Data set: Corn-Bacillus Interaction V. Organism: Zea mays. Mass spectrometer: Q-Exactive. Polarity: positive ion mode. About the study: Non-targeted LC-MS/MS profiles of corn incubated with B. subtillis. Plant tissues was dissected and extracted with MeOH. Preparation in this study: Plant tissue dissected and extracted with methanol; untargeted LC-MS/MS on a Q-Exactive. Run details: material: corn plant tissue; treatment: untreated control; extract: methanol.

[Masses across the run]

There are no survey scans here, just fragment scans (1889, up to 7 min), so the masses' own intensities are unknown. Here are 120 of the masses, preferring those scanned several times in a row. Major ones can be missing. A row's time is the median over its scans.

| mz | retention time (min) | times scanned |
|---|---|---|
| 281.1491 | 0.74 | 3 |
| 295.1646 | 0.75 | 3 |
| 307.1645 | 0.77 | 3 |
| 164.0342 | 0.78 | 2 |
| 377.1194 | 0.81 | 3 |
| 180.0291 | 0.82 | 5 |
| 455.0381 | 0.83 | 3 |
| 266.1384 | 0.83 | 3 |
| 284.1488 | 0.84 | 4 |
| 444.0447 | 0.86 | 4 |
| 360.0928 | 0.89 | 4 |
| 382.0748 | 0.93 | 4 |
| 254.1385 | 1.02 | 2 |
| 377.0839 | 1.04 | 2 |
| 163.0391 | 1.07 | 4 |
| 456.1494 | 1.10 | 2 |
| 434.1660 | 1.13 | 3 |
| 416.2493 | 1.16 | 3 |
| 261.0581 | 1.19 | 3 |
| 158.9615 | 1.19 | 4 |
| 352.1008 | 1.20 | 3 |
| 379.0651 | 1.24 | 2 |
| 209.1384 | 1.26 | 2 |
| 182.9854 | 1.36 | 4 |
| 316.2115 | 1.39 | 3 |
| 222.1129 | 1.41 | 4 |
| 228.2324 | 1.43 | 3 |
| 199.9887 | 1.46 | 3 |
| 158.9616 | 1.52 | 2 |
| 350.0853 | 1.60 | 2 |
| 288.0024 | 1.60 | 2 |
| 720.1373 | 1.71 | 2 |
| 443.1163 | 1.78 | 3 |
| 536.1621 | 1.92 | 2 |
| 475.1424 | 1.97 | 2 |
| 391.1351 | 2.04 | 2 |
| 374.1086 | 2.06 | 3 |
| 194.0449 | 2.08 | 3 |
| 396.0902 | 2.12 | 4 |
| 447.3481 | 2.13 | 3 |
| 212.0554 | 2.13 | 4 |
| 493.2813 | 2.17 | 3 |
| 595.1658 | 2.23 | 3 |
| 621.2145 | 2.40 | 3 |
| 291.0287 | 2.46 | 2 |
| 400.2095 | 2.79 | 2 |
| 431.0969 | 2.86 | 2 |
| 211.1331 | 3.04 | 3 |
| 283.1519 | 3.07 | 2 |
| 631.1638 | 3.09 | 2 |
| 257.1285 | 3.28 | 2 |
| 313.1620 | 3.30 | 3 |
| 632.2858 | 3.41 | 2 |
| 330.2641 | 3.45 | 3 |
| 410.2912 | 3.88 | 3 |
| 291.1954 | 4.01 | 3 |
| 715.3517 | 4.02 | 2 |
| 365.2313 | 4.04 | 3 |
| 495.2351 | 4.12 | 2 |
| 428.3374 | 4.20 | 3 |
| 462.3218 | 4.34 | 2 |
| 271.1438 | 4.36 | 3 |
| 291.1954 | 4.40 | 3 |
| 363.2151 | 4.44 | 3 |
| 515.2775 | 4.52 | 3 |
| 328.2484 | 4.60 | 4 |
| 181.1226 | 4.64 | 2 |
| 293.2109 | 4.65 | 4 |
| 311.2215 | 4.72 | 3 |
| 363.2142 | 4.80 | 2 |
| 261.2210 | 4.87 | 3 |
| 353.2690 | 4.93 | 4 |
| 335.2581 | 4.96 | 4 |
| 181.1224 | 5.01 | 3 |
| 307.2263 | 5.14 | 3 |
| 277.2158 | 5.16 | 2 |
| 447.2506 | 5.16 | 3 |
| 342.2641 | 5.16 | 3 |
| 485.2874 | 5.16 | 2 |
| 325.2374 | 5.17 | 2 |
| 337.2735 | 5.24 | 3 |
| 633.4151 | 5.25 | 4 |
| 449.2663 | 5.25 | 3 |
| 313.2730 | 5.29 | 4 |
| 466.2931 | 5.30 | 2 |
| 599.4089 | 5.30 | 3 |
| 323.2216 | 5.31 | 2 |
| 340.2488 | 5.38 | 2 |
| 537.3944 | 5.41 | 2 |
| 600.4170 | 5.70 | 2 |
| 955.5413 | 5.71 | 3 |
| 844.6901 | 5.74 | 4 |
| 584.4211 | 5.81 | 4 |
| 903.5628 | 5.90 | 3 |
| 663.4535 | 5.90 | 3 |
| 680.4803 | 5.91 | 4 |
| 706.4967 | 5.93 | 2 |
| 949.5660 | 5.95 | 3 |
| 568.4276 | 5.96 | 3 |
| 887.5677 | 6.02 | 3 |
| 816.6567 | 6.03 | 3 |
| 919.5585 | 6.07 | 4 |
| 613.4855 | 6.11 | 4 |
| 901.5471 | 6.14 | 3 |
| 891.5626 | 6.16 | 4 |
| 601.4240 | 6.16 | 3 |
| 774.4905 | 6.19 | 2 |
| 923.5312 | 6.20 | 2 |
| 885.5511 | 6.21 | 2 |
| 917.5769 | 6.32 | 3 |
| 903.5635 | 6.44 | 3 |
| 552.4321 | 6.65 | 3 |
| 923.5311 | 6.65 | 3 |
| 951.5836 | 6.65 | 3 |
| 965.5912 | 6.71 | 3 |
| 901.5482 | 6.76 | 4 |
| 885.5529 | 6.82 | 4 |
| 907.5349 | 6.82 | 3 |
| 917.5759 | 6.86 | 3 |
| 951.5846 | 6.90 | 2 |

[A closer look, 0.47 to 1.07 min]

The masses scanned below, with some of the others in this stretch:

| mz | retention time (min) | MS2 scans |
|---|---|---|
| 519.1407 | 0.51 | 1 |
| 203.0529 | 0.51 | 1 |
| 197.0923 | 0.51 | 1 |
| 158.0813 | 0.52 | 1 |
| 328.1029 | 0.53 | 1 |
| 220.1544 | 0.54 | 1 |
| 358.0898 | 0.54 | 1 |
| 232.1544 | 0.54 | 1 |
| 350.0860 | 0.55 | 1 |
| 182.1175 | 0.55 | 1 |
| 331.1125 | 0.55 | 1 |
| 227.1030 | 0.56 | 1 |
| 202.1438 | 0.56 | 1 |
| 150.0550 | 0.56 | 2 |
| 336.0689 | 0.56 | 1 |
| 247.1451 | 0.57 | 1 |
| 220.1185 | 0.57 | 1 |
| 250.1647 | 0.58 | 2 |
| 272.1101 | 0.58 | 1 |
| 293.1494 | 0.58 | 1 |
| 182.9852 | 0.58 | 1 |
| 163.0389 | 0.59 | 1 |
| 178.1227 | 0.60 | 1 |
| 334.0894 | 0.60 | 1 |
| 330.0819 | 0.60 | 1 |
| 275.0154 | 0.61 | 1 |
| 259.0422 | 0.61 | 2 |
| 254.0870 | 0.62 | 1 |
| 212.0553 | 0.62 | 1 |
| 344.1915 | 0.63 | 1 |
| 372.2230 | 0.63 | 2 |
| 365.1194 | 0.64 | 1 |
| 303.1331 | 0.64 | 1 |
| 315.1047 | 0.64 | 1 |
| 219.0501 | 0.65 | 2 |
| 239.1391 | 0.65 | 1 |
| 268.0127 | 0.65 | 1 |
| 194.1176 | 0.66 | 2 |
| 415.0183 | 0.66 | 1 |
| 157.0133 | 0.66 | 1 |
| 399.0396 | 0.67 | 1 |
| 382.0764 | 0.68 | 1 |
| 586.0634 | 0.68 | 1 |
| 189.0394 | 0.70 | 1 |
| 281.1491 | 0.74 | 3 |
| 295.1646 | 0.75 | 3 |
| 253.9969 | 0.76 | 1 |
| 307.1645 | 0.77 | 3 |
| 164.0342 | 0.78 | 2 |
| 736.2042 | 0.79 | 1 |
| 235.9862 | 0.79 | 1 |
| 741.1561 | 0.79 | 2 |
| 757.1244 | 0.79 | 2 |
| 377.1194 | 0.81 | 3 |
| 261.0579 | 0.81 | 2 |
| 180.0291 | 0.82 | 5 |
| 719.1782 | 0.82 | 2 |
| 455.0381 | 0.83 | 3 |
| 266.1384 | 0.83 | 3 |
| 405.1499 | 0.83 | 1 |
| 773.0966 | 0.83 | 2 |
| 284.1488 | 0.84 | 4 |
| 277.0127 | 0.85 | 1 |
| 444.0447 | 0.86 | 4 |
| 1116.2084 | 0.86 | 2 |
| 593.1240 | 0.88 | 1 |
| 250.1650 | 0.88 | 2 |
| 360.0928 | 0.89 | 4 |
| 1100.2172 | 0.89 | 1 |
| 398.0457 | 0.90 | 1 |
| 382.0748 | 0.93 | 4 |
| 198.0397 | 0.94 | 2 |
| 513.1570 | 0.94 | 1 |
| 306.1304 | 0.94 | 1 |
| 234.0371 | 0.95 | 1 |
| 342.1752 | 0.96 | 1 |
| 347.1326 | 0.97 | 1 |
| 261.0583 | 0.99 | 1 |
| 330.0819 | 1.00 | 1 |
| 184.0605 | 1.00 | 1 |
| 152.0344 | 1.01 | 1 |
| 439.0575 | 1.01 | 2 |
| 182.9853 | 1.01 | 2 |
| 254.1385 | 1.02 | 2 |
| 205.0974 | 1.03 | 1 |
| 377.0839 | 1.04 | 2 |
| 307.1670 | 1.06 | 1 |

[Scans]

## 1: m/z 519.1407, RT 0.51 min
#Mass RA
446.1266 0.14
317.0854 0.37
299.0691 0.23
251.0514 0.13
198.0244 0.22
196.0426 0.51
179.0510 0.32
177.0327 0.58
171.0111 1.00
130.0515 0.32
Ion C19H27N4O11S+, likely [M+H]+ of C19H26N4O11S; structure open. Estimated probability 0.78.
Peaks:
299.0691 C12H15N2O5S+
198.0244 C4H8NO8+
196.0426 C9H10NO2S+
179.0510 C8H9N3S+•
171.0111 C7H7O3S+

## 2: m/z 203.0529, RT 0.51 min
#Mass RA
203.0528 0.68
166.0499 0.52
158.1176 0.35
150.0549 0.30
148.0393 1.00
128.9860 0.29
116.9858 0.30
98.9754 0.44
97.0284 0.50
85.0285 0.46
Best ion formula, uncertain: C6H12NaO6+. A better scan would help confirm this. Much of the strong signal is not assigned to this ion.

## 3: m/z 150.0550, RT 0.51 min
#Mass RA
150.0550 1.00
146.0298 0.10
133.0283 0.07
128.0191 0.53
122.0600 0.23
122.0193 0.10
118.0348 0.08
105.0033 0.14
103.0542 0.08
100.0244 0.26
Ion formula C8H8NO2+; adduct and structure open. A better scan would help confirm this.

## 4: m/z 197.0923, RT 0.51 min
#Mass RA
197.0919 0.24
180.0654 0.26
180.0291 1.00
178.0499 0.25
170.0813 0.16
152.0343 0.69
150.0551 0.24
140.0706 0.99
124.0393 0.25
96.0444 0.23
Ion C9H13N2O3+, likely [M+H]+ of C9H12N2O3; structure open. A better scan would help confirm this. Estimated probability 0.76.
Peaks:
197.0919 C9H13N2O3+ precursor
180.0654 C9H10NO3+ loss of NH3
170.0813 C8H12NO3+ loss of HCN
152.0343 C7H6NO3+ loss of C2H7N
150.0551 C8H8NO2+ loss of CH5NO
140.0706 C7H10NO2+ loss of C2H3NO
124.0393 C6H6NO2+ loss of C3H7NO
96.0444 C5H6NO+

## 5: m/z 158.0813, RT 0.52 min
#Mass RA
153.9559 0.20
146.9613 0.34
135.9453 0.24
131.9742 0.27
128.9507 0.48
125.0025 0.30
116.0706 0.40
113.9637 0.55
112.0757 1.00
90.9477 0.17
Ion C7H12NO3+, likely [M+H]+ of C7H11NO3; structure open. Much of the strong signal is not assigned to this ion.

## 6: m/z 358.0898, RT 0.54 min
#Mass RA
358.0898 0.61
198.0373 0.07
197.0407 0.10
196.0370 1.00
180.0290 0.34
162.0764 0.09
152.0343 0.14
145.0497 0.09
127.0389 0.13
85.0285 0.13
Neutral losses: C6H10O5 to 196.0370. By mass alone: 85.0285 C4H5O2+. Formula candidates: C13H16N3O9+ 0.10.

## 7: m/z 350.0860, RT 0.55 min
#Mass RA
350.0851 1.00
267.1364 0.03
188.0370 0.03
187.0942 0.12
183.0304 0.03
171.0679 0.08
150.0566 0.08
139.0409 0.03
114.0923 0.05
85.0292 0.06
Ion formula C14H17NNaO8+; adduct and structure open. Another ion of the same compound would help confirm this.

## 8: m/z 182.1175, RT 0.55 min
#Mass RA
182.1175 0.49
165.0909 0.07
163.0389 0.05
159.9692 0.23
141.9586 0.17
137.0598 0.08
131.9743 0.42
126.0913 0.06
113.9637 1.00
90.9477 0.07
Best ion formula, uncertain: C10H16NO2+. Much of the strong signal is not assigned to this ion.

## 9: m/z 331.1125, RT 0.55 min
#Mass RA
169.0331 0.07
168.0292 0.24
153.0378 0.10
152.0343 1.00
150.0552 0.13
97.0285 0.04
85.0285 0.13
Ion C13H19N2O8+, likely [M+NH4]+ of C13H15NO8; structure open. Estimated probability 0.71.
Peaks:
168.0292 C7H6NO4+
152.0343 C7H6NO3+
150.0552 C8H8NO2+
97.0285 C5H5O2+
85.0285 C4H5O2+

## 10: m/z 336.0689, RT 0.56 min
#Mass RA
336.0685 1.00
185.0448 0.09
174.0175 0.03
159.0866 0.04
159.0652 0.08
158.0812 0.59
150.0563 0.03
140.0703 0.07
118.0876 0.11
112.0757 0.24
Elutes with scan 9, and together they fit one molecule, C13H15NO8, as [M+NH4]+ there and [M+Na]+ here. That would make the ion C13H15NNaO8+.
Peaks:
336.0685 C13H15NNaO8+ precursor
185.0448 C8H9O5+
159.0652 C7H11O4+
158.0812 C7H12NO3+
140.0703 C7H10NO2+
112.0757 C6H10NO+

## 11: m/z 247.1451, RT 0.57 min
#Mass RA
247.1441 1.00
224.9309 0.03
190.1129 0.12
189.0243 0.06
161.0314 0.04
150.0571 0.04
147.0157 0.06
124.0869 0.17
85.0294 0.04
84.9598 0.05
By mass alone: 124.0869 C6H10N3+.

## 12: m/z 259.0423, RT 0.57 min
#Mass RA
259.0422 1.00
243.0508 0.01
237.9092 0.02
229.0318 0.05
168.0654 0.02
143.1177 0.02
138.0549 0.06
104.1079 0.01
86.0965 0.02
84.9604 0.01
Neutral losses: CH2O to 229.0318.

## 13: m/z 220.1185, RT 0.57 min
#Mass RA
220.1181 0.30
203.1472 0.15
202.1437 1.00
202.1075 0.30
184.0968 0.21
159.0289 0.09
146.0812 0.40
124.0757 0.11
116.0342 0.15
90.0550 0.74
Likely pantothenic acid, CC(C)(CO)C(O)C(=O)NCCC(=O)O (C9H17NO5, [M+H]+). Estimated probability 0.84.
Peaks:
220.1181 C9H18NO5+ precursor
202.1075 C9H16NO4+ loss of H2O
184.0968 C9H14NO3+ loss of 2 H2O
146.0812 C6H12NO3+ (*NC(=O)C(O)C(C)(C)CO)
124.0757 C7H10NO+
116.0342 C4H6NO3+ (*C(=O)NCCC(=O)O)
90.0550 C3H8NO2+
Ranked candidates for C9H17NO5 [M+H]+:
pantothenic acid, CC(C)(CO)C(O)C(=O)NCCC(=O)O 84%
other 16%

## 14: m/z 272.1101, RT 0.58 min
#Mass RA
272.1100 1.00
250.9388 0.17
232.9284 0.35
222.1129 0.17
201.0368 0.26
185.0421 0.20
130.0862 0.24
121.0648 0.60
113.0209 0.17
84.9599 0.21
Best ion formula, uncertain: C10H19NNaO6+. Another ion of the same compound would help confirm this. Estimated probability 0.59.
Peaks:
272.1100 C10H19NNaO6+ precursor
201.0368 C6H10NaO6+ loss of C4H9N
185.0421 C6H10NaO5+ loss of C4H9NO
130.0862 C6H12NO2+
121.0648 C8H9O+
113.0209 C3H6NaO3+

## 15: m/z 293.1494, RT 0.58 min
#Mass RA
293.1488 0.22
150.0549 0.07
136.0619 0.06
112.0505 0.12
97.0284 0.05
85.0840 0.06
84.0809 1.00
Best ion formula, uncertain: C15H21N2O4+. Estimated probability 0.52.
Peaks:
293.1488 C15H21N2O4+ precursor
150.0549 C8H8NO2+
97.0284 C5H5O2+
84.0809 C5H10N+

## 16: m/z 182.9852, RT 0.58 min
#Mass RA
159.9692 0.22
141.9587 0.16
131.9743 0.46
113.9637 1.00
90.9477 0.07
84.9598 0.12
Likely inorganic or metal-containing ion. Estimated probability 0.80.

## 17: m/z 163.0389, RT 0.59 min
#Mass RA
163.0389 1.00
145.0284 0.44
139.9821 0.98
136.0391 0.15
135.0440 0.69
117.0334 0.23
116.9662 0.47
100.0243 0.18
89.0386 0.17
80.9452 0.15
Best ion formula, uncertain: C9H7O3+.

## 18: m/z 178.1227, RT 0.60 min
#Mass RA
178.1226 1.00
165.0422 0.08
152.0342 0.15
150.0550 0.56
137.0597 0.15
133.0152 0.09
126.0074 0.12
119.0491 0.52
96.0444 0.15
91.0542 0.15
Ion C11H16NO+, likely [M+H]+ of C11H15NO; structure open.

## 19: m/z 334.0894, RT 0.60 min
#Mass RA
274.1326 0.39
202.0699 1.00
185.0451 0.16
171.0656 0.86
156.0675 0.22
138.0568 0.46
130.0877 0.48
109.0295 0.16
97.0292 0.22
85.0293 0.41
By mass alone: 97.0292 C5H5O2+, 85.0293 C4H5O2+.

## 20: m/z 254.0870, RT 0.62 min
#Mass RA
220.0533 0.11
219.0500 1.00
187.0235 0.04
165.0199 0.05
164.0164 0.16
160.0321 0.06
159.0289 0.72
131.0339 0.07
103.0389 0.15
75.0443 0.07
Ion C8H16NO8+, likely [M+NH4]+ of C8H12O8; structure open. Estimated probability 0.97.
Peaks:
219.0500 C8H11O7+ loss of H2O + NH3
187.0235 C7H7O6+
159.0289 C6H7O5+
131.0339 C5H7O4+
103.0389 C4H7O3+
75.0443 C3H7O2+
Ranked candidates for C8H12O8 [M+NH4]+:
COC(=O)C(O)C(O)(C(=O)OC)C(=O)OC (in silico) 13%
COC(=O)C(O)C(O)(CC(=O)O)C(=O)OC 9%
other 78%

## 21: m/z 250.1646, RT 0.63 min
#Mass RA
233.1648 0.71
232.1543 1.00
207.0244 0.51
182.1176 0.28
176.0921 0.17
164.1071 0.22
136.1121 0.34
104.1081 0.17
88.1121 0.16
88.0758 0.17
Ion C11H24NO5+, likely [M+H]+ of C11H23NO5; structure open. Estimated probability 0.92.
Peaks:
232.1543 C11H22NO4+ loss of H2O
182.1176 C10H16NO2+
176.0921 C7H14NO4+ loss of C4H10O
164.1071 C10H14NO+
136.1121 C9H14N+
88.1121 C5H14N+
88.0758 C4H10NO+

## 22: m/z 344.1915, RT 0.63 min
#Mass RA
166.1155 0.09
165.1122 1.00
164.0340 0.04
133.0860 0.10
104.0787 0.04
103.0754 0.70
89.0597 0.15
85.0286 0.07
Ion C13H30NO9+, likely [M+NH4]+ of C13H26O9; structure open. Estimated probability 1.00. Likely class: Organooxygen compounds.
Peaks:
165.1122 C7H17O4+
164.0340 C8H6NO3+
133.0860 C6H13O3+
103.0754 C5H11O2+
89.0597 C4H9O2+
85.0286 C4H5O2+
Ranked candidates for C13H26O9 [M+NH4]+:
COCCOCCOCCOC1OC(CO)C(O)C(O)C1O (in silico) 20%
other 80%

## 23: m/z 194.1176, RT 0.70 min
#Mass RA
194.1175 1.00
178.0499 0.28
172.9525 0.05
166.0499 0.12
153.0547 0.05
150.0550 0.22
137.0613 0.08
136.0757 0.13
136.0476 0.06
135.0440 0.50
Ion formula C11H16NO2+; adduct and structure open. Estimated probability 0.98.
Peaks:
194.1175 C11H16NO2+ precursor
150.0550 C8H8NO2+ loss of C3H8
136.0757 C8H10NO+ loss of C3H6O
135.0440 C8H7O2+ loss of C3H9N

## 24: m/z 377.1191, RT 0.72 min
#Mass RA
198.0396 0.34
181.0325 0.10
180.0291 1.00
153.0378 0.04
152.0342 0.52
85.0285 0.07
Level 3: related to the [M+NH4]+ ion of HMBOA + O-Hex, COc1ccc2c(c1)OC(OC1OC(CO)C(O)C(O)C1O)C(=O)N2, with +O -CH2 (+1.9793 Da). That gives C14H17NO10 ([M+NH4]+). The scaffold is a hypothesis.
Peaks:
198.0396 C8H8NO5+
180.0291 C8H6NO4+
152.0342 C7H6NO3+
85.0285 C4H5O2+

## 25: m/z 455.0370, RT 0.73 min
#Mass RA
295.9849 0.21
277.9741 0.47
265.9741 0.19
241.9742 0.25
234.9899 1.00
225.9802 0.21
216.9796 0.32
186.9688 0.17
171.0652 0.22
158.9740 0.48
Likely inorganic or metal-containing ion. Estimated probability 0.80.

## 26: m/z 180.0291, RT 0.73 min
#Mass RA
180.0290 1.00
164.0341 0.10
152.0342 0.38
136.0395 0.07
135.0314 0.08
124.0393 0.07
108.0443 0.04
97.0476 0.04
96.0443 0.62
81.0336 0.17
Ion formula C8H6NO4+; adduct and structure open. Estimated probability 0.99.
Peaks:
180.0290 C8H6NO4+ precursor
152.0342 C7H6NO3+ loss of CO
136.0395 C7H6NO2+ loss of CO2
135.0314 C7H5NO2+•
124.0393 C6H6NO2+ loss of C2O2
108.0443 C6H6NO+ loss of C2O3
96.0443 C5H6NO+ loss of C3O3
81.0336 C5H5O+ loss of C3HNO3
Ranked candidates for C8H5NO4 [M+H]+:
7-hydroxy-4H-1,4-benzoxazine-2,3-dione, O=c1[nH]c2ccc(O)cc2oc1=O 28%
other 72%

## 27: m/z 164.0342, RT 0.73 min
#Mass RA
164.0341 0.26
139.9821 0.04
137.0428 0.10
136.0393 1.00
Ion formula C8H6NO3+; adduct and structure open. Estimated probability 0.99.
Peaks:
164.0341 C8H6NO3+ precursor
136.0393 C7H6NO2+ loss of CO
Ranked candidates for C8H5NO3 [M+H]+:
6-hydroxy-1,3-benzoxazole-2-carbaldehyde, O=Cc1nc2ccc(O)cc2o1 24%
5-hydroxy-1,3-benzoxazole-2-carbaldehyde, O=Cc1nc2cc(O)ccc2o1 12%
other 64%

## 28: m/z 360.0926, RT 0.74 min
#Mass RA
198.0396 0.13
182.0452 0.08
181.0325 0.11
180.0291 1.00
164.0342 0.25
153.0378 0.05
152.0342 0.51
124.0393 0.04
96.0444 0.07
Appears at about the same time as scan 24, and the two masses fit one molecule, C14H17NO10, as [M+NH4]+ there and [M+H]+ here. Tentatively TRIBOA-glucoside, O=C1C(OC2OC(CO)C(O)C(O)C2O)Oc2cc(O)ccc2N1O or a related isomer (C14H17NO10, [M+H]+). Estimated probability 0.54.
Peaks:
198.0396 C8H8NO5+
182.0452 C8H8NO4+
180.0291 C8H6NO4+
164.0342 C8H6NO3+
152.0342 C7H6NO3+
124.0393 C6H6NO2+
96.0444 C5H6NO+

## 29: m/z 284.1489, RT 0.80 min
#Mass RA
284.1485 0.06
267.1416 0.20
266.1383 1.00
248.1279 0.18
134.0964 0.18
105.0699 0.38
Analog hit: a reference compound | OCC(O)C(O)C(O)C(CO)NCCc1ccccc1 | [M+H]+ | delta -2.0157 | -H2. That gives C14H21NO5 ([M+H]+). Likely change: two fewer hydrogens (one more ring or double bond). The formula is firmer than the structure.
Peaks:
284.1485 C14H22NO5+ precursor
266.1383 C14H20NO4+ loss of H2O
248.1279 C14H18NO3+ loss of 2 H2O
134.0964 C9H12N+
105.0699 C8H9+

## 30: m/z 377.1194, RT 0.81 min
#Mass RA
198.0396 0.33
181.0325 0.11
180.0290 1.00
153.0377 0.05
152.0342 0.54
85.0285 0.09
Comes out with scan 28, and the two masses fit one molecule, C14H17NO10, as [M+H]+ there and [M+NH4]+ here. That would make the ion C14H21N2O10+.
Peaks:
198.0396 C8H8NO5+
180.0290 C8H6NO4+
152.0342 C7H6NO3+
85.0285 C4H5O2+

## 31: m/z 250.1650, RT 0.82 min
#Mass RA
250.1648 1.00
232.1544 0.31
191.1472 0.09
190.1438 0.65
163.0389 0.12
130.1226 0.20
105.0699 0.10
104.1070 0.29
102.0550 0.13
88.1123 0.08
Ion C11H24NO5+, likely [M+H]+ of C11H23NO5; structure open. Estimated probability 0.75.
Peaks:
250.1648 C11H24NO5+ precursor
232.1544 C11H22NO4+ loss of H2O
190.1438 C9H20NO3+ loss of C2H4O2
130.1226 C7H16NO+
105.0699 C8H9+
104.1070 C5H14NO+
102.0550 C4H8NO2+
88.1123 C5H14N+

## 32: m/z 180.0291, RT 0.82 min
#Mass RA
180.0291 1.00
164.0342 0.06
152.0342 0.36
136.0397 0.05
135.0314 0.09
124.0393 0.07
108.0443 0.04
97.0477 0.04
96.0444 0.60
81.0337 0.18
Ion formula C8H6NO4+; adduct and structure open. Estimated probability 0.99.
Peaks:
180.0291 C8H6NO4+ precursor
152.0342 C7H6NO3+ loss of CO
136.0397 C7H6NO2+ loss of CO2
135.0314 C7H5NO2+•
124.0393 C6H6NO2+ loss of C2O2
108.0443 C6H6NO+ loss of C2O3
96.0444 C5H6NO+ loss of C3O3
81.0337 C5H5O+ loss of C3HNO3

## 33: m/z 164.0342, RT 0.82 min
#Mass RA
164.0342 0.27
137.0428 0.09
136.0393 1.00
Ion formula C8H6NO3+; adduct and structure open. Estimated probability 0.99.
Peaks:
164.0342 C8H6NO3+ precursor
136.0393 C7H6NO2+ loss of CO
Ranked candidates for C8H5NO3 [M+H]+:
6-hydroxy-1,3-benzoxazole-2-carbaldehyde, O=Cc1nc2ccc(O)cc2o1 24%
5-hydroxy-1,3-benzoxazole-2-carbaldehyde, O=Cc1nc2cc(O)ccc2o1 12%
other 64%

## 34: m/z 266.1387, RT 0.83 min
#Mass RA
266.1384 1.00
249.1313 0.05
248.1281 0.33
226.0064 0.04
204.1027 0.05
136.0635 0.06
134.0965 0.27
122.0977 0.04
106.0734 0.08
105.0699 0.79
Appears at about the same time as scan 29, and the two masses fit one molecule, C14H21NO5, as [M+H]+ there and [M+H-H2O]+ here. So this ion is probably C14H20NO4+.
Peaks:
266.1384 C14H20NO4+ precursor
248.1281 C14H18NO3+ loss of H2O
204.1027 C12H14NO2+ loss of C2H6O2
134.0965 C9H12N+
105.0699 C8H9+

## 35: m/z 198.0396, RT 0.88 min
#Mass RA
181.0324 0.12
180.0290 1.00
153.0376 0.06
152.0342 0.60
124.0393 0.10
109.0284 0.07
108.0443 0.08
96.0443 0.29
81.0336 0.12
Ion formula C8H8NO5+; adduct and structure open. Estimated probability 1.00.
Peaks:
180.0290 C8H6NO4+ loss of H2O
152.0342 C7H6NO3+ loss of CH2O2
124.0393 C6H6NO2+ loss of C2H2O3
109.0284 C6H5O2+ loss of C2H3NO3
108.0443 C6H6NO+ loss of C2H2O4
96.0443 C5H6NO+
81.0336 C5H5O+

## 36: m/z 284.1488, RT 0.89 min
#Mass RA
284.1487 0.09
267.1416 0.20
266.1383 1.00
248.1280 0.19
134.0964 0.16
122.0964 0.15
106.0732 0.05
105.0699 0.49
Level 3: related to the [M+H]+ ion of a known compound, OCC(O)C(O)C(O)C(CO)NCCc1ccccc1, with -H2 (-2.0157 Da). Likely C14H21NO5, observed as [M+H]+. Probably two fewer hydrogens (one more ring or double bond); the site is not known. The scaffold is a hypothesis.
Peaks:
284.1487 C14H22NO5+ precursor
266.1383 C14H20NO4+ loss of H2O
248.1280 C14H18NO3+ loss of 2 H2O
134.0964 C9H12N+
122.0964 C8H12N+
105.0699 C8H9+

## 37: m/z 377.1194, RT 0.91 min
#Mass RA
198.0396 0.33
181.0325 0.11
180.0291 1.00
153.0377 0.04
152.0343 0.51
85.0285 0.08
Elutes with scan 28, and the two masses fit one molecule, C14H17NO10, as [M+H]+ there and [M+NH4]+ here. The ion is then C14H21N2O10+.
Peaks:
198.0396 C8H8NO5+
180.0291 C8H6NO4+
152.0343 C7H6NO3+
85.0285 C4H5O2+

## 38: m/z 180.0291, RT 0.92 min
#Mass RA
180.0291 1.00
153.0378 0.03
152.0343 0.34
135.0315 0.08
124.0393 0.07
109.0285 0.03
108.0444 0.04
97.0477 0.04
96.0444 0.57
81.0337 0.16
Ion formula C8H6NO4+; adduct and structure open. Estimated probability 0.99.
Peaks:
180.0291 C8H6NO4+ precursor
152.0343 C7H6NO3+ loss of CO
135.0315 C7H5NO2+•
124.0393 C6H6NO2+ loss of C2O2
109.0285 C6H5O2+ loss of C2HNO2
108.0444 C6H6NO+ loss of C2O3
96.0444 C5H6NO+ loss of C3O3
81.0337 C5H5O+ loss of C3HNO3

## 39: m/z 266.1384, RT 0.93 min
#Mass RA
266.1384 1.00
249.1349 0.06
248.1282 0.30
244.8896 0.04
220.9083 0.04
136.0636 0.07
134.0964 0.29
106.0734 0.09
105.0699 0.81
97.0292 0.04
Comes out with scan 29, and the two masses fit one molecule, C14H21NO5, as [M+H]+ there and [M+H-H2O]+ here. That would make the ion C14H20NO4+.
Peaks:
266.1384 C14H20NO4+ precursor
248.1282 C14H18NO3+ loss of H2O
134.0964 C9H12N+
105.0699 C8H9+
97.0292 C5H5O2+

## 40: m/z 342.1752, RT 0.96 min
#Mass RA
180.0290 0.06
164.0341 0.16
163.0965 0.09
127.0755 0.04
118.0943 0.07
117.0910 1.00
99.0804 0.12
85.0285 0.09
Ion C13H28NO9+, likely [M+NH4]+ of C13H24O9; structure open. Estimated probability 0.97. Likely class: Fatty Acyls.
Peaks:
180.0290 C8H6NO4+
164.0341 C8H6NO3+
163.0965 C7H15O4+
127.0755 C7H11O2+
117.0910 C6H13O2+
99.0804 C6H11O+
85.0285 C4H5O2+

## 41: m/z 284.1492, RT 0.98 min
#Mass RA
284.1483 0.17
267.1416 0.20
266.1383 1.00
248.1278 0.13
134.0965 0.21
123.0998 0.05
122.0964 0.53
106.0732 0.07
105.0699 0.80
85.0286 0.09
Ion C14H22NO5+, likely [M+H]+ of C14H21NO5; structure open. Estimated probability 0.99.
Peaks:
284.1483 C14H22NO5+ precursor
266.1383 C14H20NO4+ loss of H2O
248.1278 C14H18NO3+ loss of 2 H2O
134.0965 C9H12N+
122.0964 C8H12N+
105.0699 C8H9+
85.0286 C4H5O2+
Ranked candidates for C14H21NO5 [M+H]+:
OCC1OC(NCCc2ccccc2)C(O)C(O)C1O (in silico) 16%
other 84%

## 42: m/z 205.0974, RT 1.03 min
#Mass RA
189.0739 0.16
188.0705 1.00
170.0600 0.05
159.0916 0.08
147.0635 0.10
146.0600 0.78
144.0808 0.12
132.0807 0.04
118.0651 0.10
Neutral formula C11H12N2O2 ([M+H]+); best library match Tryptophan, SMILES NC(Cc1c[nH]c2ccccc12)C(=O)O. Could also be O=C(O)CNCc1c[nH]c2ccccc12.
Peaks:
188.0705 C11H10NO2+ loss of NH3
170.0600 C11H8NO+ loss of H2O + NH3
159.0916 C10H11N2+ loss of CH2O2
146.0600 C9H8NO+ loss of C2H5NO
144.0808 C10H10N+ loss of CH3NO2
132.0807 C9H10N+ loss of C2H3NO2
118.0651 C8H8N+ loss of C3H5NO2

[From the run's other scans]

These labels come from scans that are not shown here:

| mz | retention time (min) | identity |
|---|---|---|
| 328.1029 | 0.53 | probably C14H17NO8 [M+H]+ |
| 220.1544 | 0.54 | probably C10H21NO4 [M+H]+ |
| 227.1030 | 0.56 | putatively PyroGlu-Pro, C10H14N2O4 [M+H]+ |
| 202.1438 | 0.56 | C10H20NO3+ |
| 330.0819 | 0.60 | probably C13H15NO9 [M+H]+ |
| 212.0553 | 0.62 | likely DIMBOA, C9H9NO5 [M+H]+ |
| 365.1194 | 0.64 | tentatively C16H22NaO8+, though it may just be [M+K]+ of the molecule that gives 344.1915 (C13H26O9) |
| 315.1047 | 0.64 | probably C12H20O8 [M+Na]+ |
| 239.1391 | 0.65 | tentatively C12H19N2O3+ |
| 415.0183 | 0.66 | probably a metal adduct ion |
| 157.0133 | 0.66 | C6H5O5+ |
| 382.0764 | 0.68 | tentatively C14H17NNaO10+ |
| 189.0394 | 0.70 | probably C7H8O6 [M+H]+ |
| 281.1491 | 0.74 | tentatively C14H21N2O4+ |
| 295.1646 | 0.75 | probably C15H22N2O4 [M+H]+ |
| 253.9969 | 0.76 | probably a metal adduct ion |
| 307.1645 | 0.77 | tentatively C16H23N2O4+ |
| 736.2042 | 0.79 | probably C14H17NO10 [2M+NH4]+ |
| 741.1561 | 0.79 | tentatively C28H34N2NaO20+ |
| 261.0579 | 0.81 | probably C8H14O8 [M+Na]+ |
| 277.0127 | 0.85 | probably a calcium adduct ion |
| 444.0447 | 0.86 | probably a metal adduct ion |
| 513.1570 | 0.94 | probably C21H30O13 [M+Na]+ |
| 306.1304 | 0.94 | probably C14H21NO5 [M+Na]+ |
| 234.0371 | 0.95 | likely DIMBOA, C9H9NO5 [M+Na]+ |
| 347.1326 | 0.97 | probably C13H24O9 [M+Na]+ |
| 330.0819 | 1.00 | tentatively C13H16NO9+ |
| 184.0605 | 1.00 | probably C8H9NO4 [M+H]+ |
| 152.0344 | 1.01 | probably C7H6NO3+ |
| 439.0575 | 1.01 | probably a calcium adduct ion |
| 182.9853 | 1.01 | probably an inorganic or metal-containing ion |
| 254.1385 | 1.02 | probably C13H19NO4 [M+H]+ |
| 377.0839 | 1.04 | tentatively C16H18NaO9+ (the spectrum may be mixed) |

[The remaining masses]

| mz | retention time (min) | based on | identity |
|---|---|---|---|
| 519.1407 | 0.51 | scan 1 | probably C19H26N4O11S [M+H]+ |
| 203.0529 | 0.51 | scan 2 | tentatively C6H12NaO6+ (the spectrum may be mixed) |
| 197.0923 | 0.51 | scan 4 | probably C9H12N2O3 [M+H]+ |
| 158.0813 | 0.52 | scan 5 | probably C7H11NO3 [M+H]+ (the spectrum may be mixed) |
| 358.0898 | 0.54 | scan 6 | unknown |
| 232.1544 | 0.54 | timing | probably [M+H-H2O]+ of the molecule that gives 250.1647 (C11H23NO5) |
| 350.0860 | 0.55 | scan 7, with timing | probably [M+Na]+ of the molecule that gives 328.1029 (C14H17NO8) |
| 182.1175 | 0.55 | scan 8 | tentatively C10H16NO2+ (the spectrum may be mixed) |
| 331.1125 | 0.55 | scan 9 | probably C13H15NO8 [M+NH4]+ |
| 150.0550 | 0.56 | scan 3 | probably C8H8NO2+ |
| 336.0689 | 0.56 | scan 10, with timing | probably [M+Na]+ of the molecule that gives 331.1125 (C13H15NO8) |
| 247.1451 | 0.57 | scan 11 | unknown |
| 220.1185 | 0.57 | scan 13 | likely pantothenic acid, C9H17NO5 [M+H]+ |
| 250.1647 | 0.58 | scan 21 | probably C11H23NO5 [M+H]+ |
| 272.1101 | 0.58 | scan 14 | tentatively C10H19NNaO6+ |
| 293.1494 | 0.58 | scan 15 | tentatively C15H21N2O4+ |
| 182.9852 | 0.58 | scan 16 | probably an inorganic or metal-containing ion |
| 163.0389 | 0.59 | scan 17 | tentatively C9H7O3+ |
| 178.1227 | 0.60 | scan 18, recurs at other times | probably C11H15NO [M+H]+ (perhaps background, or a peak's tail) |
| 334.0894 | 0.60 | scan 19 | unknown |
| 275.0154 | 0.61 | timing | probably [M+K]+ of the molecule that gives 254.0870 (C8H12O8) |
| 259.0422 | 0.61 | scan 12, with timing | probably [M+Na]+ of the molecule that gives 254.0870 (C8H12O8) |
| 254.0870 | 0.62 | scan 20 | probably C8H12O8 [M+NH4]+ |
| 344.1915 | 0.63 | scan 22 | probably C13H26O9 [M+NH4]+ |
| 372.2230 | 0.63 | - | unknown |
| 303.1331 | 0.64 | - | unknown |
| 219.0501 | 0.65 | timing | probably [M+H-H2O]+ of the molecule that gives 254.0870 (C8H12O8) |
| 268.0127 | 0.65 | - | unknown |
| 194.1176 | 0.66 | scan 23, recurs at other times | C11H16NO2+ (perhaps background, or a peak's tail) |
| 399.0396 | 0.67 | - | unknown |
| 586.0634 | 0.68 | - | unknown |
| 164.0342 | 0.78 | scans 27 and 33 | C8H6NO3+ |
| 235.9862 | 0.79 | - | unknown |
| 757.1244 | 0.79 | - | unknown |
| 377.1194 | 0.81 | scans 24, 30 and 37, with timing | probably [M+NH4]+ of the molecule that gives 360.0928 (tentatively TRIBOA-glucoside or an isomer) |
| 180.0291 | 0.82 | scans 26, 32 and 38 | C8H6NO4+ |
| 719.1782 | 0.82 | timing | probably [2M+H]+ of the molecule that gives 360.0928 (tentatively TRIBOA-glucoside or an isomer) |
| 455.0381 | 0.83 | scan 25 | probably an inorganic or metal-containing ion |
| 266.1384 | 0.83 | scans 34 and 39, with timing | probably [M+H-H2O]+ of the molecule that gives 284.1488 (C14H21NO5) |
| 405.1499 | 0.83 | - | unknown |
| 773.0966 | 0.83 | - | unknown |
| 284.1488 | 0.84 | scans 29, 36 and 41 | probably C14H21NO5 [M+H]+ |
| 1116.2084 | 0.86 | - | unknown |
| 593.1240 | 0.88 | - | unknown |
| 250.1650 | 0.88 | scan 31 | probably C11H23NO5 [M+H]+ |
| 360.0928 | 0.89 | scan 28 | tentatively TRIBOA-glucoside or an isomer, C14H17NO10 [M+H]+ |
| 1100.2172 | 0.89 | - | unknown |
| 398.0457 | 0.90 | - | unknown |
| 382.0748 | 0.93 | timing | probably [M+Na]+ of the molecule that gives 360.0928 (tentatively TRIBOA-glucoside or an isomer) |
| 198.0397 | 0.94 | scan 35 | C8H8NO5+ |
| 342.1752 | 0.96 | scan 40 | probably C13H24O9 [M+NH4]+ |
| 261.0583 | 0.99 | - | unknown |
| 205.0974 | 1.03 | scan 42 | putatively Tryptophan or an isomer, C11H12N2O2 [M+H]+ |
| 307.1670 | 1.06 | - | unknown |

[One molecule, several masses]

- At 0.53 min, 2 masses probably come from one molecule, C14H17NO8: 328.1029 [M+H]+ and 350.0860 [M+Na]+.
- At 0.55 min, 2 masses probably come from one molecule, C13H15NO8: 331.1125 [M+NH4]+ and 336.0689 [M+Na]+.
- At 0.58 min, 2 masses probably come from one molecule, C11H23NO5: 250.1647 [M+H]+ and 232.1544 [M+H-H2O]+.
- At 0.62 min, 4 masses probably come from one molecule, C8H12O8: 254.0870 [M+NH4]+, 259.0422 [M+Na]+, 275.0154 [M+K]+ and 219.0501 [M+H-H2O]+.
- At 0.84 min, 2 masses probably come from one molecule, C14H21NO5: 284.1488 [M+H]+ and 266.1384 [M+H-H2O]+.
- At 0.89 min, 4 masses probably come from one molecule, tentatively TRIBOA-glucoside or an isomer (C14H17NO10): 360.0928 [M+H]+, 382.0748 [M+Na]+, 377.1194 [M+NH4]+ and 719.1782 [2M+H]+.